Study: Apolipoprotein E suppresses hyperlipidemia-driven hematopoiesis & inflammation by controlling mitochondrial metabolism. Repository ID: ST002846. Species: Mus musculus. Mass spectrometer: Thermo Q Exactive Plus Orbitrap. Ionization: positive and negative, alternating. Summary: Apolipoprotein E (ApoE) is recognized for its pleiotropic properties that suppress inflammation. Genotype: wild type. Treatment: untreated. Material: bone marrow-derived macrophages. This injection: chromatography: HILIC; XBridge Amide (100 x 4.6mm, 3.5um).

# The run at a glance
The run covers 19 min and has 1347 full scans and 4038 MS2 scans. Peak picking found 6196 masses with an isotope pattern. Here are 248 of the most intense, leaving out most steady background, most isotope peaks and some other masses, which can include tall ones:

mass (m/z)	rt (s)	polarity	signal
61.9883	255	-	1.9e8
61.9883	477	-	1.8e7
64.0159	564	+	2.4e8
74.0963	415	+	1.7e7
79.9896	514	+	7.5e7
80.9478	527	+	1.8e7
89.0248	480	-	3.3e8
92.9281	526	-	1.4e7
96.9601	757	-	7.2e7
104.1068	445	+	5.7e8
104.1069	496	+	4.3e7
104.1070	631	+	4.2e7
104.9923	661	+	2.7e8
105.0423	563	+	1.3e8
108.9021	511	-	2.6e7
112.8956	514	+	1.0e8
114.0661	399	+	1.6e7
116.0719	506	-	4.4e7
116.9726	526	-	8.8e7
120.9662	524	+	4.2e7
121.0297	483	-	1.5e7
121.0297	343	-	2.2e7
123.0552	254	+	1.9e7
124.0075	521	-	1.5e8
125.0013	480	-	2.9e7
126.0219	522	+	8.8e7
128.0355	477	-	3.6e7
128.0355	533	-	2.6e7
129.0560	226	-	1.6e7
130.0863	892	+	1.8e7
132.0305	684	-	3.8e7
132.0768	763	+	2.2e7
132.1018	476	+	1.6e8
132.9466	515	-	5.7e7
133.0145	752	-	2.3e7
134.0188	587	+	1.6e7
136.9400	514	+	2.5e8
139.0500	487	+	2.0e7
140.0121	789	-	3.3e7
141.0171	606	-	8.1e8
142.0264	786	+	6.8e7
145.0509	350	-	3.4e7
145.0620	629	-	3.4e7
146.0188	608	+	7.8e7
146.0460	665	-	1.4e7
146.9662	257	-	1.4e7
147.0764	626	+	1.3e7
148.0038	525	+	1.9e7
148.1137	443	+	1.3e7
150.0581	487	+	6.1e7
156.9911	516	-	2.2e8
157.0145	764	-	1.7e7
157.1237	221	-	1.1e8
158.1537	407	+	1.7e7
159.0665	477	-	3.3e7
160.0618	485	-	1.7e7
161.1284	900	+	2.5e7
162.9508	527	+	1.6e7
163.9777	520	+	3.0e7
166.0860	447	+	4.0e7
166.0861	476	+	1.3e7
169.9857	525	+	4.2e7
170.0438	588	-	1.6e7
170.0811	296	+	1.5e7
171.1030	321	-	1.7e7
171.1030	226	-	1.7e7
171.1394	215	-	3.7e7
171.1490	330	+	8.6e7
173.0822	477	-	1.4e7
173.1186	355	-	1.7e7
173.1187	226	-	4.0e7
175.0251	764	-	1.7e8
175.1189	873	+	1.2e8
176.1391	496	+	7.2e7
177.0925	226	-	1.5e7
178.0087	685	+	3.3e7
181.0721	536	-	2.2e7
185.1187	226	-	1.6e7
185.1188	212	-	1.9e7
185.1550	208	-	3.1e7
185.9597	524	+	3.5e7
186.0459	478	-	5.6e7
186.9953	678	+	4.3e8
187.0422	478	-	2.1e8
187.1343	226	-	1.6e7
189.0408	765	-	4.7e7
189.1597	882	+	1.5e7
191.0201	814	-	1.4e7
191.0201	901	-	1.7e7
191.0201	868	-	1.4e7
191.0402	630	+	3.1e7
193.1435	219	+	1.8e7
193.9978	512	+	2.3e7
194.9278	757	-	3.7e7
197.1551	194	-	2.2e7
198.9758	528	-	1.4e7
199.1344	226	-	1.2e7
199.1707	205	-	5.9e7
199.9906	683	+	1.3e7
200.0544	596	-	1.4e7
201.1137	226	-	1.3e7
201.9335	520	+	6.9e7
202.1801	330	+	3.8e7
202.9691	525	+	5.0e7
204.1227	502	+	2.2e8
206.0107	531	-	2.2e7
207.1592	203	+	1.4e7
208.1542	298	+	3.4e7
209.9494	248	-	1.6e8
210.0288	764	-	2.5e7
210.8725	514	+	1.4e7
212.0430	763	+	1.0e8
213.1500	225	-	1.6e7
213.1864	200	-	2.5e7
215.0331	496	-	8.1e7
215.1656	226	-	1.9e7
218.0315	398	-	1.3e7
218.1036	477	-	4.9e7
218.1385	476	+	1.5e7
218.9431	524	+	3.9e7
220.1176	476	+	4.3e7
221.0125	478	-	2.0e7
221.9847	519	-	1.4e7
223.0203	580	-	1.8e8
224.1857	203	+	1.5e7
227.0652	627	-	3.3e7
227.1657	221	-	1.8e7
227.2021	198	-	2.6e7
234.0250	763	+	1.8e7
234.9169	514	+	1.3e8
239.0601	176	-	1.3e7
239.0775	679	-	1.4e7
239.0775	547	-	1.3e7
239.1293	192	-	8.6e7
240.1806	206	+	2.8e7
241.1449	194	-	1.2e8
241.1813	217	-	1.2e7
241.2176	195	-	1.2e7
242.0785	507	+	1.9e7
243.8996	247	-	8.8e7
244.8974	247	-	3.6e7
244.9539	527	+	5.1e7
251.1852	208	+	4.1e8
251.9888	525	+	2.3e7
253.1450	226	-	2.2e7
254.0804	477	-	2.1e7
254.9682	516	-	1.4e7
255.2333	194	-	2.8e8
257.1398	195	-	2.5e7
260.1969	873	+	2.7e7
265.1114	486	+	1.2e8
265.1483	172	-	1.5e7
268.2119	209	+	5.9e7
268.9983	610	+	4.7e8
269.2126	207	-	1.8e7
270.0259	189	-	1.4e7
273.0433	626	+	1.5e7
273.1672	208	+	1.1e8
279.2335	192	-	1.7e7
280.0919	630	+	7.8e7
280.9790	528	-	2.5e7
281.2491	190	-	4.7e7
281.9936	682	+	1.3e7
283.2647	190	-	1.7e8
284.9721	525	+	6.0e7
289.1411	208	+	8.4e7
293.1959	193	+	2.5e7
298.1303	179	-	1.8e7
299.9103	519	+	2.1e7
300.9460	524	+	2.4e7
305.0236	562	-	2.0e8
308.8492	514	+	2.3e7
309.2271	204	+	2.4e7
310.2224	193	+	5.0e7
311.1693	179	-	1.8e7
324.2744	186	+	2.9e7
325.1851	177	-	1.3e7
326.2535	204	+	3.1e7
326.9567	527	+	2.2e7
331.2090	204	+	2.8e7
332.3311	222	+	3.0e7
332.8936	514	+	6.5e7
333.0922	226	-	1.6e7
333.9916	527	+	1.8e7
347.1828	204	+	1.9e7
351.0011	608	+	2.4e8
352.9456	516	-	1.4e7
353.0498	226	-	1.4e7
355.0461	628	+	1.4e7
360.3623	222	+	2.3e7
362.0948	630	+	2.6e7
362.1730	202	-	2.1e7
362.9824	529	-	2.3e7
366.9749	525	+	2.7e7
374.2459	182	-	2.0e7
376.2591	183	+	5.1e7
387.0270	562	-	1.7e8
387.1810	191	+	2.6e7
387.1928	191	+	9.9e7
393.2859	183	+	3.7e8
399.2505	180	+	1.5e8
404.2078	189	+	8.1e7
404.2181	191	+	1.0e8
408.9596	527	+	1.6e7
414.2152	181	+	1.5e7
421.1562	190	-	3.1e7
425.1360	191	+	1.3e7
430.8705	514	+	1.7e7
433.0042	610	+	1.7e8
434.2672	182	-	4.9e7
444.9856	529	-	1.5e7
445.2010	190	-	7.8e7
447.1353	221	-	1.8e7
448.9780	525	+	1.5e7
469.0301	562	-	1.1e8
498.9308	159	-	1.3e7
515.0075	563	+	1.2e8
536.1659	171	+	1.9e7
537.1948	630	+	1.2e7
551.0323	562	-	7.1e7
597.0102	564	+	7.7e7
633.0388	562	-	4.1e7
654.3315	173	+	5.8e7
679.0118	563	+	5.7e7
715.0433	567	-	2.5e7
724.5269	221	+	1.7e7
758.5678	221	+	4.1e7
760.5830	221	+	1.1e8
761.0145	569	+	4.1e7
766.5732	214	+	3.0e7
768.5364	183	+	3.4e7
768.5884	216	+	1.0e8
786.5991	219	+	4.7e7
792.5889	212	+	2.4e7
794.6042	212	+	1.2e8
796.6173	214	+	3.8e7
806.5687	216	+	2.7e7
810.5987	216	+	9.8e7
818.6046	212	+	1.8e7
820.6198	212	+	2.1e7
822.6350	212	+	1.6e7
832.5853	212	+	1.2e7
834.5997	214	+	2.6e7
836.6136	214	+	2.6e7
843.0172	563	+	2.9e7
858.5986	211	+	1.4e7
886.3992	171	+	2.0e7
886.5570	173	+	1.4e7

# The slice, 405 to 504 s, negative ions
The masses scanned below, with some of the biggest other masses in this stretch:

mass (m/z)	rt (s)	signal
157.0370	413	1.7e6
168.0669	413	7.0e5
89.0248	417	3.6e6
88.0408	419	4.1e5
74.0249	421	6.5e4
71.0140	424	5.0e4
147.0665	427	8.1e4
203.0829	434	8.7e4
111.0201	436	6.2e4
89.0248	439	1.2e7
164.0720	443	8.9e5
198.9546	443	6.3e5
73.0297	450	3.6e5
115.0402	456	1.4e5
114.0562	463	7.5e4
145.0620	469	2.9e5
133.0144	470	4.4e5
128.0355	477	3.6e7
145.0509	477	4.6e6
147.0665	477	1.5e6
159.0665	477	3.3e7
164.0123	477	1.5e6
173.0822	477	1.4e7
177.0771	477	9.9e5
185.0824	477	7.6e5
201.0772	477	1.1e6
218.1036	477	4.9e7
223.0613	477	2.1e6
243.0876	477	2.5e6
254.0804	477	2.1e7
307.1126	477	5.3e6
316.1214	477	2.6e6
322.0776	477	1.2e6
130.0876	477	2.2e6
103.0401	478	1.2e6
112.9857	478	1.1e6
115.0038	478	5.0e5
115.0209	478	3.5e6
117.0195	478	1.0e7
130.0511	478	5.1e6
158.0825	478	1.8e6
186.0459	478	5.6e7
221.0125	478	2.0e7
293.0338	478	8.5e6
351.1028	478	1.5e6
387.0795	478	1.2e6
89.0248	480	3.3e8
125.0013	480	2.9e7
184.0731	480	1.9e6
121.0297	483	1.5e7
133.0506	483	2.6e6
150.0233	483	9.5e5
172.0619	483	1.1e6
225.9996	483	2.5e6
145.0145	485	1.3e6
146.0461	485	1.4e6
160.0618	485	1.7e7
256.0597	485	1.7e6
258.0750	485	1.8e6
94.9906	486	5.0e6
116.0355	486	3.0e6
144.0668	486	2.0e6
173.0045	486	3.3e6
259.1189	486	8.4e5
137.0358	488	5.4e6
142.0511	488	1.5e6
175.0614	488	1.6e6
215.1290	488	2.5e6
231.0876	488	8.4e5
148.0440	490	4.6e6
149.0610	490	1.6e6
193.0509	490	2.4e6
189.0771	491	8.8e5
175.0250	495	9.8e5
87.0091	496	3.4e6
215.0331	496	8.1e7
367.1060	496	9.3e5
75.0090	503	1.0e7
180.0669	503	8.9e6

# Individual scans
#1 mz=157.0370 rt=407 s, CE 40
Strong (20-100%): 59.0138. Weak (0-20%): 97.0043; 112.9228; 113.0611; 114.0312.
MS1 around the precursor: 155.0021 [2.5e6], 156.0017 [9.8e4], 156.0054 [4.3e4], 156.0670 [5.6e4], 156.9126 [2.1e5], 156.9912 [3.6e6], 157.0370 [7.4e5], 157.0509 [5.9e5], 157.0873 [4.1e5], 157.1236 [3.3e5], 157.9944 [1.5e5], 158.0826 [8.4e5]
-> Likely Allantoin, NC(=O)NC1N=C(O)N=C1O (C4H6N4O3, [M-H]-). The spectrum may be mixed.
Candidates for C4H6N4O3 [M-H]-, with the chance of each:
  Allantoin, NC(=O)NC1N=C(O)N=C1O: 0.77
  (5-hydroxy-2-oxo-1H-imidazol-3-yl)urea, NC(=O)Nn1cc(O)[nH]c1=O: 0.03
  none of these: 0.20
Peak assignments:
  114.0312 C3H4N3O2- (HNCO lost)
  97.0043 C3HN2O2- (CH4N2O lost)
  59.0138 C2H3O2- (C2H2N4O lost)

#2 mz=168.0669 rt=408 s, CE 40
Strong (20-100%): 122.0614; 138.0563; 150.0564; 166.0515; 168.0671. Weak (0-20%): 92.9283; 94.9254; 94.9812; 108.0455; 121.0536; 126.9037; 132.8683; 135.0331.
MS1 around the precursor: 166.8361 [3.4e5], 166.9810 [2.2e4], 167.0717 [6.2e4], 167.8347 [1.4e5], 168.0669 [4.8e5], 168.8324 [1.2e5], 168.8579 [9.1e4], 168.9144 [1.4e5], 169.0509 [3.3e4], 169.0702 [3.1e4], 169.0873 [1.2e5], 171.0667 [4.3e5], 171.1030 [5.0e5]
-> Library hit: pyridoxine; C8H11NO3; [M-H]-; c1(CO)cnc(C)c(O)c1CO. (Pyridines and derivatives).
Peak assignments:
  168.0671 C8H10NO3- precursor
  150.0564 C8H8NO2- (H2O lost)
  138.0563 C7H8NO2- (CH2O lost)
  122.0614 C7H8NO- (CH2O2 lost)
  108.0455 C6H6NO- (C2H4O2 lost)

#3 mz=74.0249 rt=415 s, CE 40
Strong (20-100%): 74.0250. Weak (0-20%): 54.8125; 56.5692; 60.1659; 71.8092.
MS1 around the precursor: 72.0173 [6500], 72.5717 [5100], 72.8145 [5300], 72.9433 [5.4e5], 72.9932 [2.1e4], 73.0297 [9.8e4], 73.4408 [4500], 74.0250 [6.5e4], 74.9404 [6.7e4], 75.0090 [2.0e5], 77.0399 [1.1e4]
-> Composition C2H4NO2-; not identified further. A better scan would help confirm this.

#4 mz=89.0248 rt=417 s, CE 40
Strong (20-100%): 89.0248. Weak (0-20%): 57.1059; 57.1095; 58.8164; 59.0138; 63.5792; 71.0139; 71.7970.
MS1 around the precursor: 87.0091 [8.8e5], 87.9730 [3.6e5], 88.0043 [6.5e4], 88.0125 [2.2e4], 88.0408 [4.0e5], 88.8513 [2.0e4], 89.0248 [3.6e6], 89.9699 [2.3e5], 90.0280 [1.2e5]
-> [M-H]- of C3H6O3; a weak lead is Glyceraldehyde, O=CC(O)CO or something close to it.

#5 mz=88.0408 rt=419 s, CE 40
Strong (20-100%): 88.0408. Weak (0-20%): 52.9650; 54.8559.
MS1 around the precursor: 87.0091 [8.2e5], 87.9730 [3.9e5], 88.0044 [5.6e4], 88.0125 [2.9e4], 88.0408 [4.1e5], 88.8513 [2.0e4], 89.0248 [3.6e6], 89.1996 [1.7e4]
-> Ion formula probably C3H6NO2-. Possibly formed in the source. The spectrum may be mixed.

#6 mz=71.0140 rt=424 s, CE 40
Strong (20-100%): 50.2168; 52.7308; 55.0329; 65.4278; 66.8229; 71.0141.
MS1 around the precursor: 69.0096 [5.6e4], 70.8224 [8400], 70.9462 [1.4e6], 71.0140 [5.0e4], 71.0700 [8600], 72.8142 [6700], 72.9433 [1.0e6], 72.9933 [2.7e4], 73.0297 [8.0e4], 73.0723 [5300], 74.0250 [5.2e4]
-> Composition C3H3O2-; not identified further. This ion alone may not settle the call. The spectrum may be mixed.

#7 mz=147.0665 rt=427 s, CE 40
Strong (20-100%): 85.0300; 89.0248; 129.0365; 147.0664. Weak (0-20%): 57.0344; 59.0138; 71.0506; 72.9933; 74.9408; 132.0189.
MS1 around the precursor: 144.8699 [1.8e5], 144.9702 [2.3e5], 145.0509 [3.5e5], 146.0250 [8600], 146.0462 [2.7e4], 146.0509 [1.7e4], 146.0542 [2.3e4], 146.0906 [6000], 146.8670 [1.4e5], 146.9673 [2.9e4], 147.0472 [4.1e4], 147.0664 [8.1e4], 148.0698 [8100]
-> Composition C6H11O4-; not identified further. The spectrum may be mixed.
Peak assignments:
  147.0664 C6H11O4- precursor
  89.0248 C3H5O3- (C3H6O lost)
  85.0300 C4H5O2- (C2H6O2 lost)
  72.9933 C2HO3- (C4H10O lost)
  71.0506 C4H7O- (C2H4O3 lost)
  59.0138 C2H3O2- (C4H8O2 lost)
  57.0344 C3H5O- (C3H6O3 lost)

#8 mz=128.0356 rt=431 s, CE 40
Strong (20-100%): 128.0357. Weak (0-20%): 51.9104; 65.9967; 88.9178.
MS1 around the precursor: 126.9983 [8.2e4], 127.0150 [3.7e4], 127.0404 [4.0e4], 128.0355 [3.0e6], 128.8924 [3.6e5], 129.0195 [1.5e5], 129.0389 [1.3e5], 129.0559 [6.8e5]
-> Composition C5H6NO3-; not identified further.

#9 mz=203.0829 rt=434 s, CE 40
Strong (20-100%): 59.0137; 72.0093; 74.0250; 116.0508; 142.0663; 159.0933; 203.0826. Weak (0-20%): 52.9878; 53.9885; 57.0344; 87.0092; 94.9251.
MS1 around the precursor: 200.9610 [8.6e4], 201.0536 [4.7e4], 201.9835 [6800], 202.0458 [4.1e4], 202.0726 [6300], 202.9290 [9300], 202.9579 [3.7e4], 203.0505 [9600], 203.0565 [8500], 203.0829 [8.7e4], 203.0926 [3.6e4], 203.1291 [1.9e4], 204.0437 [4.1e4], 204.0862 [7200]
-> [M-H]- of C11H12N2O2. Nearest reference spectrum Tryptophan, NC(Cc1c[nH]c2ccccc12)C(=O)O; the fit is partial, so an isomer is as likely. Class: Indoles and derivatives.
Peak assignments:
  203.0826 C11H11N2O2- precursor
  159.0933 C10H11N2- (CO2 lost)
  142.0663 C10H8N- (CH3NO2 lost)
  116.0508 C8H6N- (C3H5NO2 lost)
  74.0250 C2H4NO2-
  72.0093 C2H2NO2-

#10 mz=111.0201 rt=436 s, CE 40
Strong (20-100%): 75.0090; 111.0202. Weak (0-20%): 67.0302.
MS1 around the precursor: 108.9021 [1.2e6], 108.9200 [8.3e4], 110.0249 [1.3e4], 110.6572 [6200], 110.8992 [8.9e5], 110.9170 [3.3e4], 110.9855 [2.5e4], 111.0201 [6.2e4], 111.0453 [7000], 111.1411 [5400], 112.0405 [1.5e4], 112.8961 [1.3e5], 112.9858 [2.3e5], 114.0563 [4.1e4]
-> Composition C4H3N2O2-; not identified further. The spectrum may be mixed.

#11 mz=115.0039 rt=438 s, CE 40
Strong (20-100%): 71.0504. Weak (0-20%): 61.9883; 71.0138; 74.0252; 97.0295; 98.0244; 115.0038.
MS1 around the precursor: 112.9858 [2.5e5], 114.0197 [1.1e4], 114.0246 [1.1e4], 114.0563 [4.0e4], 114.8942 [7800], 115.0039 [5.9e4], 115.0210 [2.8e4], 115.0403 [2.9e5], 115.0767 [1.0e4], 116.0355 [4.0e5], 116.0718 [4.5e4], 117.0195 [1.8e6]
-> Composition C4H3O4-; not identified further. Some main peaks are unassigned, so the spectrum may be mixed. The spectrum may be mixed.

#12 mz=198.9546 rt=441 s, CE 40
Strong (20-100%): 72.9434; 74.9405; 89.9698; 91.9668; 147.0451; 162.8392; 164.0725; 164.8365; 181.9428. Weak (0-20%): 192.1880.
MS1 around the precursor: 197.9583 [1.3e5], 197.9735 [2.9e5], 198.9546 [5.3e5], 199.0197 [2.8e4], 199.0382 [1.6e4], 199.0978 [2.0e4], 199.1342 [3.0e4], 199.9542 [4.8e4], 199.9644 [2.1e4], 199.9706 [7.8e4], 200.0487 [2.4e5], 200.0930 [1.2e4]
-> Likely inorganic or metal-containing ion.

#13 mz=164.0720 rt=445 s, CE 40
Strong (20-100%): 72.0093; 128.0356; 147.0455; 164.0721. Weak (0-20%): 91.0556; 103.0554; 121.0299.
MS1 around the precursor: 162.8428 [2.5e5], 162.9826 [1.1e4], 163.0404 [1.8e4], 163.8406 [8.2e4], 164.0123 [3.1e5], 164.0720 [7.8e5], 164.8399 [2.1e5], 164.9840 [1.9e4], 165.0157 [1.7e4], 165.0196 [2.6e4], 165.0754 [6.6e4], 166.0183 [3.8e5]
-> [M-H]- of C9H11NO2; best candidate, uncertain: Phenylalanine, NC(Cc1ccccc1)C(=O)O. Likely class: Carboxylic acids and derivatives.
Candidates for C9H11NO2 [M-H]-, with the chance of each:
  Phenylalanine, NC(Cc1ccccc1)C(=O)O: 0.62
  none of these: 0.38
Peak assignments:
  164.0721 C9H10NO2- precursor
  147.0455 C9H7O2- (NH3 lost)
  72.0093 C2H2NO2- (C7H8 lost)

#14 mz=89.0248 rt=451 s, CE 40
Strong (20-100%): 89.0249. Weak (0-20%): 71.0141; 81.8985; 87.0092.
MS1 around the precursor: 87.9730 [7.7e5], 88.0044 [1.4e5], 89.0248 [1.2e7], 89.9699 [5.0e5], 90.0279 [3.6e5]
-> Likely formula C3H6O3 ([M-H]-, ion C3H5O3-).

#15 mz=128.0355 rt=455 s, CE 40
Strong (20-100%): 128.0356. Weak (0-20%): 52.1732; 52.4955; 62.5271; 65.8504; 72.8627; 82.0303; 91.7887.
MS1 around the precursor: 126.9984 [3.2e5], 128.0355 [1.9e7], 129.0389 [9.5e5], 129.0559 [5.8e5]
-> Composition C5H6NO3-; not identified further. A better scan would help confirm this.

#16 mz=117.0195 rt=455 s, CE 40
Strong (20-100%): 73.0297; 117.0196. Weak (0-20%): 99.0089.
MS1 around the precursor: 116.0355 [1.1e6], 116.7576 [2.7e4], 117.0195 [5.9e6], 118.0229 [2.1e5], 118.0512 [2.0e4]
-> Composition C4H5O4-; not identified further.
Peak assignments:
  117.0196 C4H5O4- precursor
  99.0089 C4H3O3- (H2O lost)
  73.0297 C3H5O2- (CO2 lost)

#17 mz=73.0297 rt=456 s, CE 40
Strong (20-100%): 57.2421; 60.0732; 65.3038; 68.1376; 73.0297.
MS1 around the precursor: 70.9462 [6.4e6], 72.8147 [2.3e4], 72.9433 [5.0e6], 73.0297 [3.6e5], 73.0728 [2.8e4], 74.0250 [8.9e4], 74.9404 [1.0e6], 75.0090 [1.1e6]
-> Composition C3H5O2-; not identified further. A better scan would help confirm this. The spectrum may be mixed.

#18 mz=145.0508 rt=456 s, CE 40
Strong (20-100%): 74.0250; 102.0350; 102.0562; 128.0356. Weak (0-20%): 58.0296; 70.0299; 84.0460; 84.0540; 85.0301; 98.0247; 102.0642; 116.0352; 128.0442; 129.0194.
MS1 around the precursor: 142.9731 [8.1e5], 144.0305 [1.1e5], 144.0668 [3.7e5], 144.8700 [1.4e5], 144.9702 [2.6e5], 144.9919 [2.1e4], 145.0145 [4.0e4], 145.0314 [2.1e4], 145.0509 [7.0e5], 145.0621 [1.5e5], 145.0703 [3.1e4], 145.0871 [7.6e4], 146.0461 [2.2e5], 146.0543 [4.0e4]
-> Composition C6H9O4-; not identified further. Possibly formed in the source. Some main peaks are unassigned, so the spectrum may be mixed. The spectrum may be mixed.

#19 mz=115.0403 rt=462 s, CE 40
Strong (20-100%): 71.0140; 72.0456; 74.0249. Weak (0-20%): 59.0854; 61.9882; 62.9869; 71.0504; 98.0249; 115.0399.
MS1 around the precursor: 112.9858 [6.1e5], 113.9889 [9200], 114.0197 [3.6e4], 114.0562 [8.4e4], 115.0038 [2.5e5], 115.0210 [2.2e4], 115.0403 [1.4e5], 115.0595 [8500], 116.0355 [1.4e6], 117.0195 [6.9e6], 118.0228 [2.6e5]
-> Composition C5H7O3-; not identified further. Some main peaks are unassigned, so the spectrum may be mixed. The spectrum may be mixed.

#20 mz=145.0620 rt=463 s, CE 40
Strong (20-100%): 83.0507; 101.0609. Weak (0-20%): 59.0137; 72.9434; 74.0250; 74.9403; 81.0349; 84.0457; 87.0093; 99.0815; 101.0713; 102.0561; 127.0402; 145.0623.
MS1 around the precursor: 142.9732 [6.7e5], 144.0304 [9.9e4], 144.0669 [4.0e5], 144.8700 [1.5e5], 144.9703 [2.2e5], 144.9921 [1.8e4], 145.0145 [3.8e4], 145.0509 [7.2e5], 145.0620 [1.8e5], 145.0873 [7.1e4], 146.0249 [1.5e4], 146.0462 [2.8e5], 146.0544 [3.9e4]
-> Composition C5H9N2O3-; not identified further. The spectrum may be mixed.

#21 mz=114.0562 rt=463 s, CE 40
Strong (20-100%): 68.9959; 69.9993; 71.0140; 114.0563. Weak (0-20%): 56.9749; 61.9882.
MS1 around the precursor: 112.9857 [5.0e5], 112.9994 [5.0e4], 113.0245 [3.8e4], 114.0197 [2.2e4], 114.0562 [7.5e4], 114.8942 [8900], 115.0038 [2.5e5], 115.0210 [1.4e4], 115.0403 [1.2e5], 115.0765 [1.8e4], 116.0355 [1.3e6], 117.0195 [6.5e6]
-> Composition C5H8NO2-; not identified further.

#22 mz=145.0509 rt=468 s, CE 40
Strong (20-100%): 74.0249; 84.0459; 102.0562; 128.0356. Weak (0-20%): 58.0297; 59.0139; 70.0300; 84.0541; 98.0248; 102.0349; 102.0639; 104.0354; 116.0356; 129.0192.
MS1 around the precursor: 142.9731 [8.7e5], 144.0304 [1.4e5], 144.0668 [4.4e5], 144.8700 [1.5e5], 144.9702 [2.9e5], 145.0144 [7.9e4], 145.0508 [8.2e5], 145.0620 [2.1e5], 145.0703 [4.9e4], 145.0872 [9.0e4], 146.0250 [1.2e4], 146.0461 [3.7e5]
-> Composition C6H9O4-; not identified further. Some main peaks are unassigned, so the spectrum may be mixed. The spectrum may be mixed.

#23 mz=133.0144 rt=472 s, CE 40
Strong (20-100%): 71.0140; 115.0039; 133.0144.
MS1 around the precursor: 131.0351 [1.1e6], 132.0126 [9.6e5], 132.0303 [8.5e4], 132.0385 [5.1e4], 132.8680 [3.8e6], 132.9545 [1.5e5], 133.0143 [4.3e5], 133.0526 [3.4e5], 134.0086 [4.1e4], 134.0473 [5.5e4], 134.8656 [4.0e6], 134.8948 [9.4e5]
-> Composition C4H5O5-; not identified further.
Peak assignments:
  133.0144 C4H5O5- precursor
  115.0039 C4H3O4- (H2O lost)
  71.0140 C3H3O2- (CH2O3 lost)

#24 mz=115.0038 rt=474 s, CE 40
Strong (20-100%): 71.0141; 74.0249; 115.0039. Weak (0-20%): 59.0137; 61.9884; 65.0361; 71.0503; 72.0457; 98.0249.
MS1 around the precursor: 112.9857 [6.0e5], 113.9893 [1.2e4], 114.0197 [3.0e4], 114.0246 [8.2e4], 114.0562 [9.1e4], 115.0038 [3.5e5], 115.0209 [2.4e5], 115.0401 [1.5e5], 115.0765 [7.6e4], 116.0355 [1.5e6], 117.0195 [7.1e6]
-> [M-H]- of C4H4O4; best candidate, uncertain: Fumaric acid, O=C(O)C=CC(=O)O. The spectrum may be mixed.
Candidates for C4H4O4 [M-H]-, with the chance of each:
  Fumaric acid, O=C(O)C=CC(=O)O: 0.64
  5,5-dihydroxyfuran-2-one, O=C1C=CC(O)(O)O1: 0.06
  3-hydroxy-4-oxobut-2-enoic acid, O=CC(O)=CC(=O)O: 0.06
  none of these: 0.24
Peak assignments:
  115.0039 C4H3O4- precursor
  71.0141 C3H3O2- (CO2 lost)
  59.0137 C2H3O2- (C2O2 lost)

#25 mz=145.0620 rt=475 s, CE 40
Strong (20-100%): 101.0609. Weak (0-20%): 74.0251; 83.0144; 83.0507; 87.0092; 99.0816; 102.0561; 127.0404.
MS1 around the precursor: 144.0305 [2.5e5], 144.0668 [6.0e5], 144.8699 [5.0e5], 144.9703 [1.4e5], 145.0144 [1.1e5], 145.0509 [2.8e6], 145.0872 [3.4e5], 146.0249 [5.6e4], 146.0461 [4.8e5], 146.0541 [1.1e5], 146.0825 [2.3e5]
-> Composition C5H9N2O3-; not identified further. The spectrum may be mixed.

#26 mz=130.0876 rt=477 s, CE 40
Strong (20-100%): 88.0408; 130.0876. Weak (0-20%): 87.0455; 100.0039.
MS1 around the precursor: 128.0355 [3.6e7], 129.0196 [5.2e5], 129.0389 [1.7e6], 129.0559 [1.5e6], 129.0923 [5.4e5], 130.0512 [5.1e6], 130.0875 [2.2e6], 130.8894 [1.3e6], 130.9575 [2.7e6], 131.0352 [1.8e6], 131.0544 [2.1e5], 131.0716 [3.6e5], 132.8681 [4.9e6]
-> Likely formula C6H13NO2 ([M-H]-, ion C6H12NO2-). A better scan would help confirm this. The spectrum may be mixed.
Peak assignments:
  130.0876 C6H12NO2- precursor
  88.0408 C3H6NO2- (C3H6 lost)
  87.0455 C4H7O2- (C2H5N lost)

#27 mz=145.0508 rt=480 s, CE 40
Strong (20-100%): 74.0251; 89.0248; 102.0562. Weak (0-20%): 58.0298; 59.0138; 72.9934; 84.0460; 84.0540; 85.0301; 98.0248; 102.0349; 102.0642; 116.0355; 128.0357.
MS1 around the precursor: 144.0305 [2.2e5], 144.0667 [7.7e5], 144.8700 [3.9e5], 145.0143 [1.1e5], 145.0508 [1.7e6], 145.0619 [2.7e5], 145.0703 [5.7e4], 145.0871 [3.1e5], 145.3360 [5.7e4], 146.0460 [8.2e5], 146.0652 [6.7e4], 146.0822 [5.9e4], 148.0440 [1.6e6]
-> Composition C6H9O4-; not identified further. Some main peaks are unassigned, so the spectrum may be mixed.

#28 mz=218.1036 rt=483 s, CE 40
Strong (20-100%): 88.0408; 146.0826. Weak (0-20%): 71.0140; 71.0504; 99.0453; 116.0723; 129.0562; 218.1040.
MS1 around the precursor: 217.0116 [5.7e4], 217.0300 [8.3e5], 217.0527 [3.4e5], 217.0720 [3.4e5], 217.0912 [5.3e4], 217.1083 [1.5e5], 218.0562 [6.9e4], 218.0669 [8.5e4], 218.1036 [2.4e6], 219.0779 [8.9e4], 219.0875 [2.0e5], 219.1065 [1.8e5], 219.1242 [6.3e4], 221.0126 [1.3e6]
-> Neutral formula C9H17NO5 ([M-H]-); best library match pantothenic acid, SMILES OCC(C)(C)C(O)C(=O)NCCC(=O)O. Compound class: Organic oxygen compounds > Organooxygen compounds.
Peak assignments:
  218.1040 C9H16NO5- precursor
  146.0826 C6H12NO3- (*NC(=O)C(O)C(C)(C)CO)
  129.0562 C6H9O3- (*C(=O)C(O)C(C)(C)CO)
  116.0723 C5H10NO2-
  99.0453 C5H7O2-
  88.0408 C3H6NO2-
  71.0504 C4H7O- (*C(C)(C)CO)
  71.0140 C3H3O2-

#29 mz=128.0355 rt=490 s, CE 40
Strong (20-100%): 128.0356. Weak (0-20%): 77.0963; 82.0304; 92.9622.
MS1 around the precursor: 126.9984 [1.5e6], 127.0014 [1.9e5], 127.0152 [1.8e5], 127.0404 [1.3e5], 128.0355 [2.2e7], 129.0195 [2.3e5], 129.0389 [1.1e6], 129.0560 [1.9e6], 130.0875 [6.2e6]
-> Composition C5H6NO3-; not identified further.

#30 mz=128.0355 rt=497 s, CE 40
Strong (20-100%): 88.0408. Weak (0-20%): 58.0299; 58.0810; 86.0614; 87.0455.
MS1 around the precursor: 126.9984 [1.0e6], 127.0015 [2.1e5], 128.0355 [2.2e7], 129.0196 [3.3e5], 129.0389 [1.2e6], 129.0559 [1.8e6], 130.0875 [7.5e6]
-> Ion formula probably C5H6NO3-.
Peak assignments:
  58.0299 C2H4NO- (C3H2O2 lost)

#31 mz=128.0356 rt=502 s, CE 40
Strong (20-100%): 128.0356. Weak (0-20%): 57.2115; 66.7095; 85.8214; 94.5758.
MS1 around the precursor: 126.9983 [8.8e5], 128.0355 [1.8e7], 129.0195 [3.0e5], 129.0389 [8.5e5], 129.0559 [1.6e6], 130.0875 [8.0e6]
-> Composition C5H6NO3-; not identified further. A better scan would help confirm this.

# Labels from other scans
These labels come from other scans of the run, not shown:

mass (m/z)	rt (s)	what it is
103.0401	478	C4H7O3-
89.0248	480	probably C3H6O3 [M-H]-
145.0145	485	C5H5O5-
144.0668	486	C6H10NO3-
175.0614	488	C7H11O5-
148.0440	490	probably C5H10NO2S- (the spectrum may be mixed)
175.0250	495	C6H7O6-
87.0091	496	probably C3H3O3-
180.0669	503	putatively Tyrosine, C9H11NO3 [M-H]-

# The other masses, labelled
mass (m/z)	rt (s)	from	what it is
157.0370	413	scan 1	likely Allantoin, C4H6N4O3 [M-H]- (the spectrum may be mixed)
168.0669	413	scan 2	putatively pyridoxine, C8H11NO3 [M-H]-
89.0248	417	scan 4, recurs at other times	tentatively Glyceraldehyde or an isomer, C3H6O3 [M-H]- (perhaps background, or a peak's tail)
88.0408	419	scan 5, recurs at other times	tentatively C3H6NO2- (the spectrum may be mixed) (perhaps background, or a peak's tail)
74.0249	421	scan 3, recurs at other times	probably C2H4NO2- (perhaps background, or a peak's tail)
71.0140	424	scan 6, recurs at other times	probably C3H3O2- (the spectrum may be mixed) (perhaps background, or a peak's tail)
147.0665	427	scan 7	C6H11O4- (the spectrum may be mixed)
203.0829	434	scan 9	tentatively Tryptophan or an isomer, C11H12N2O2 [M-H]-
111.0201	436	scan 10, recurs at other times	probably C4H3N2O2- (the spectrum may be mixed) (perhaps background, or a peak's tail)
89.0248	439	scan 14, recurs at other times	probably C3H6O3 [M-H]- (perhaps background, or a peak's tail)
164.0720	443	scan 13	tentatively Phenylalanine, C9H11NO2 [M-H]-
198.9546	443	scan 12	probably an inorganic or metal-containing ion
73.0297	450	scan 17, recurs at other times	probably C3H5O2- (the spectrum may be mixed) (perhaps background, or a peak's tail)
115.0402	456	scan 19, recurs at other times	probably C5H7O3- (the spectrum may be mixed) (perhaps background, or a peak's tail)
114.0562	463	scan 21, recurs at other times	probably C5H8NO2- (perhaps background, or a peak's tail)
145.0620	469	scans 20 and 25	probably C5H9N2O3- (the spectrum may be mixed)
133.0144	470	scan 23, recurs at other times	C4H5O5- (perhaps background, or a peak's tail)
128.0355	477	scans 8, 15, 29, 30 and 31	probably C5H6NO3-
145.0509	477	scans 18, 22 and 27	probably C6H9O4- (the spectrum may be mixed)
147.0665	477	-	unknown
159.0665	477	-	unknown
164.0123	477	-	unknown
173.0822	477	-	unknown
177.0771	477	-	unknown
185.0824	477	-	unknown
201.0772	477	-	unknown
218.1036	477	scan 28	putatively pantothenic acid, C9H17NO5 [M-H]-
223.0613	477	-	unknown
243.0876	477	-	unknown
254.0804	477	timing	probably [M+Cl]- of the molecule that gives 218.1036 (putatively pantothenic acid)
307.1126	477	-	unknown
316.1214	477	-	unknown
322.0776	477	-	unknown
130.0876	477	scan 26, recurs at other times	probably C6H13NO2 [M-H]- (the spectrum may be mixed) (perhaps background, or a peak's tail)
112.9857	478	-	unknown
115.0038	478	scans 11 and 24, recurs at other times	tentatively Fumaric acid, C4H4O4 [M-H]- (the spectrum may be mixed) (perhaps background, or a peak's tail)
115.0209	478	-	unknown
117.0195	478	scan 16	C4H5O4-
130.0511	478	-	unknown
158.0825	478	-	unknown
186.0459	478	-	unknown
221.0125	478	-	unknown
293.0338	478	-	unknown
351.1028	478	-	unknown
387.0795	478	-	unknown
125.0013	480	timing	probably [M+Cl]- of the molecule that gives 89.0248 (C3H6O3)
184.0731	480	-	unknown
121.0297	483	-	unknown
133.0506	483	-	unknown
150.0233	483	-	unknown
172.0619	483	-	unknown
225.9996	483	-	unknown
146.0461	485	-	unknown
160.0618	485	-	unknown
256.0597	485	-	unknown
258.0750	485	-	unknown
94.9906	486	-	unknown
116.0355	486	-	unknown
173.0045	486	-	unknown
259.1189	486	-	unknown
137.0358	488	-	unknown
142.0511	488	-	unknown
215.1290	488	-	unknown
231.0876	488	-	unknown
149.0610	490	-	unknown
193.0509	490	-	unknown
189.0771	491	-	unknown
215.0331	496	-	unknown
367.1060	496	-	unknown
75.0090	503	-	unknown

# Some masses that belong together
- At 477 s, 2 masses probably come from one molecule, putatively pantothenic acid (C9H17NO5): 218.1036 [M-H]- and 254.0804 [M+Cl]-.
- At 480 s, 2 masses probably come from one molecule, C3H6O3: 89.0248 [M-H]- and 125.0013 [M+Cl]-.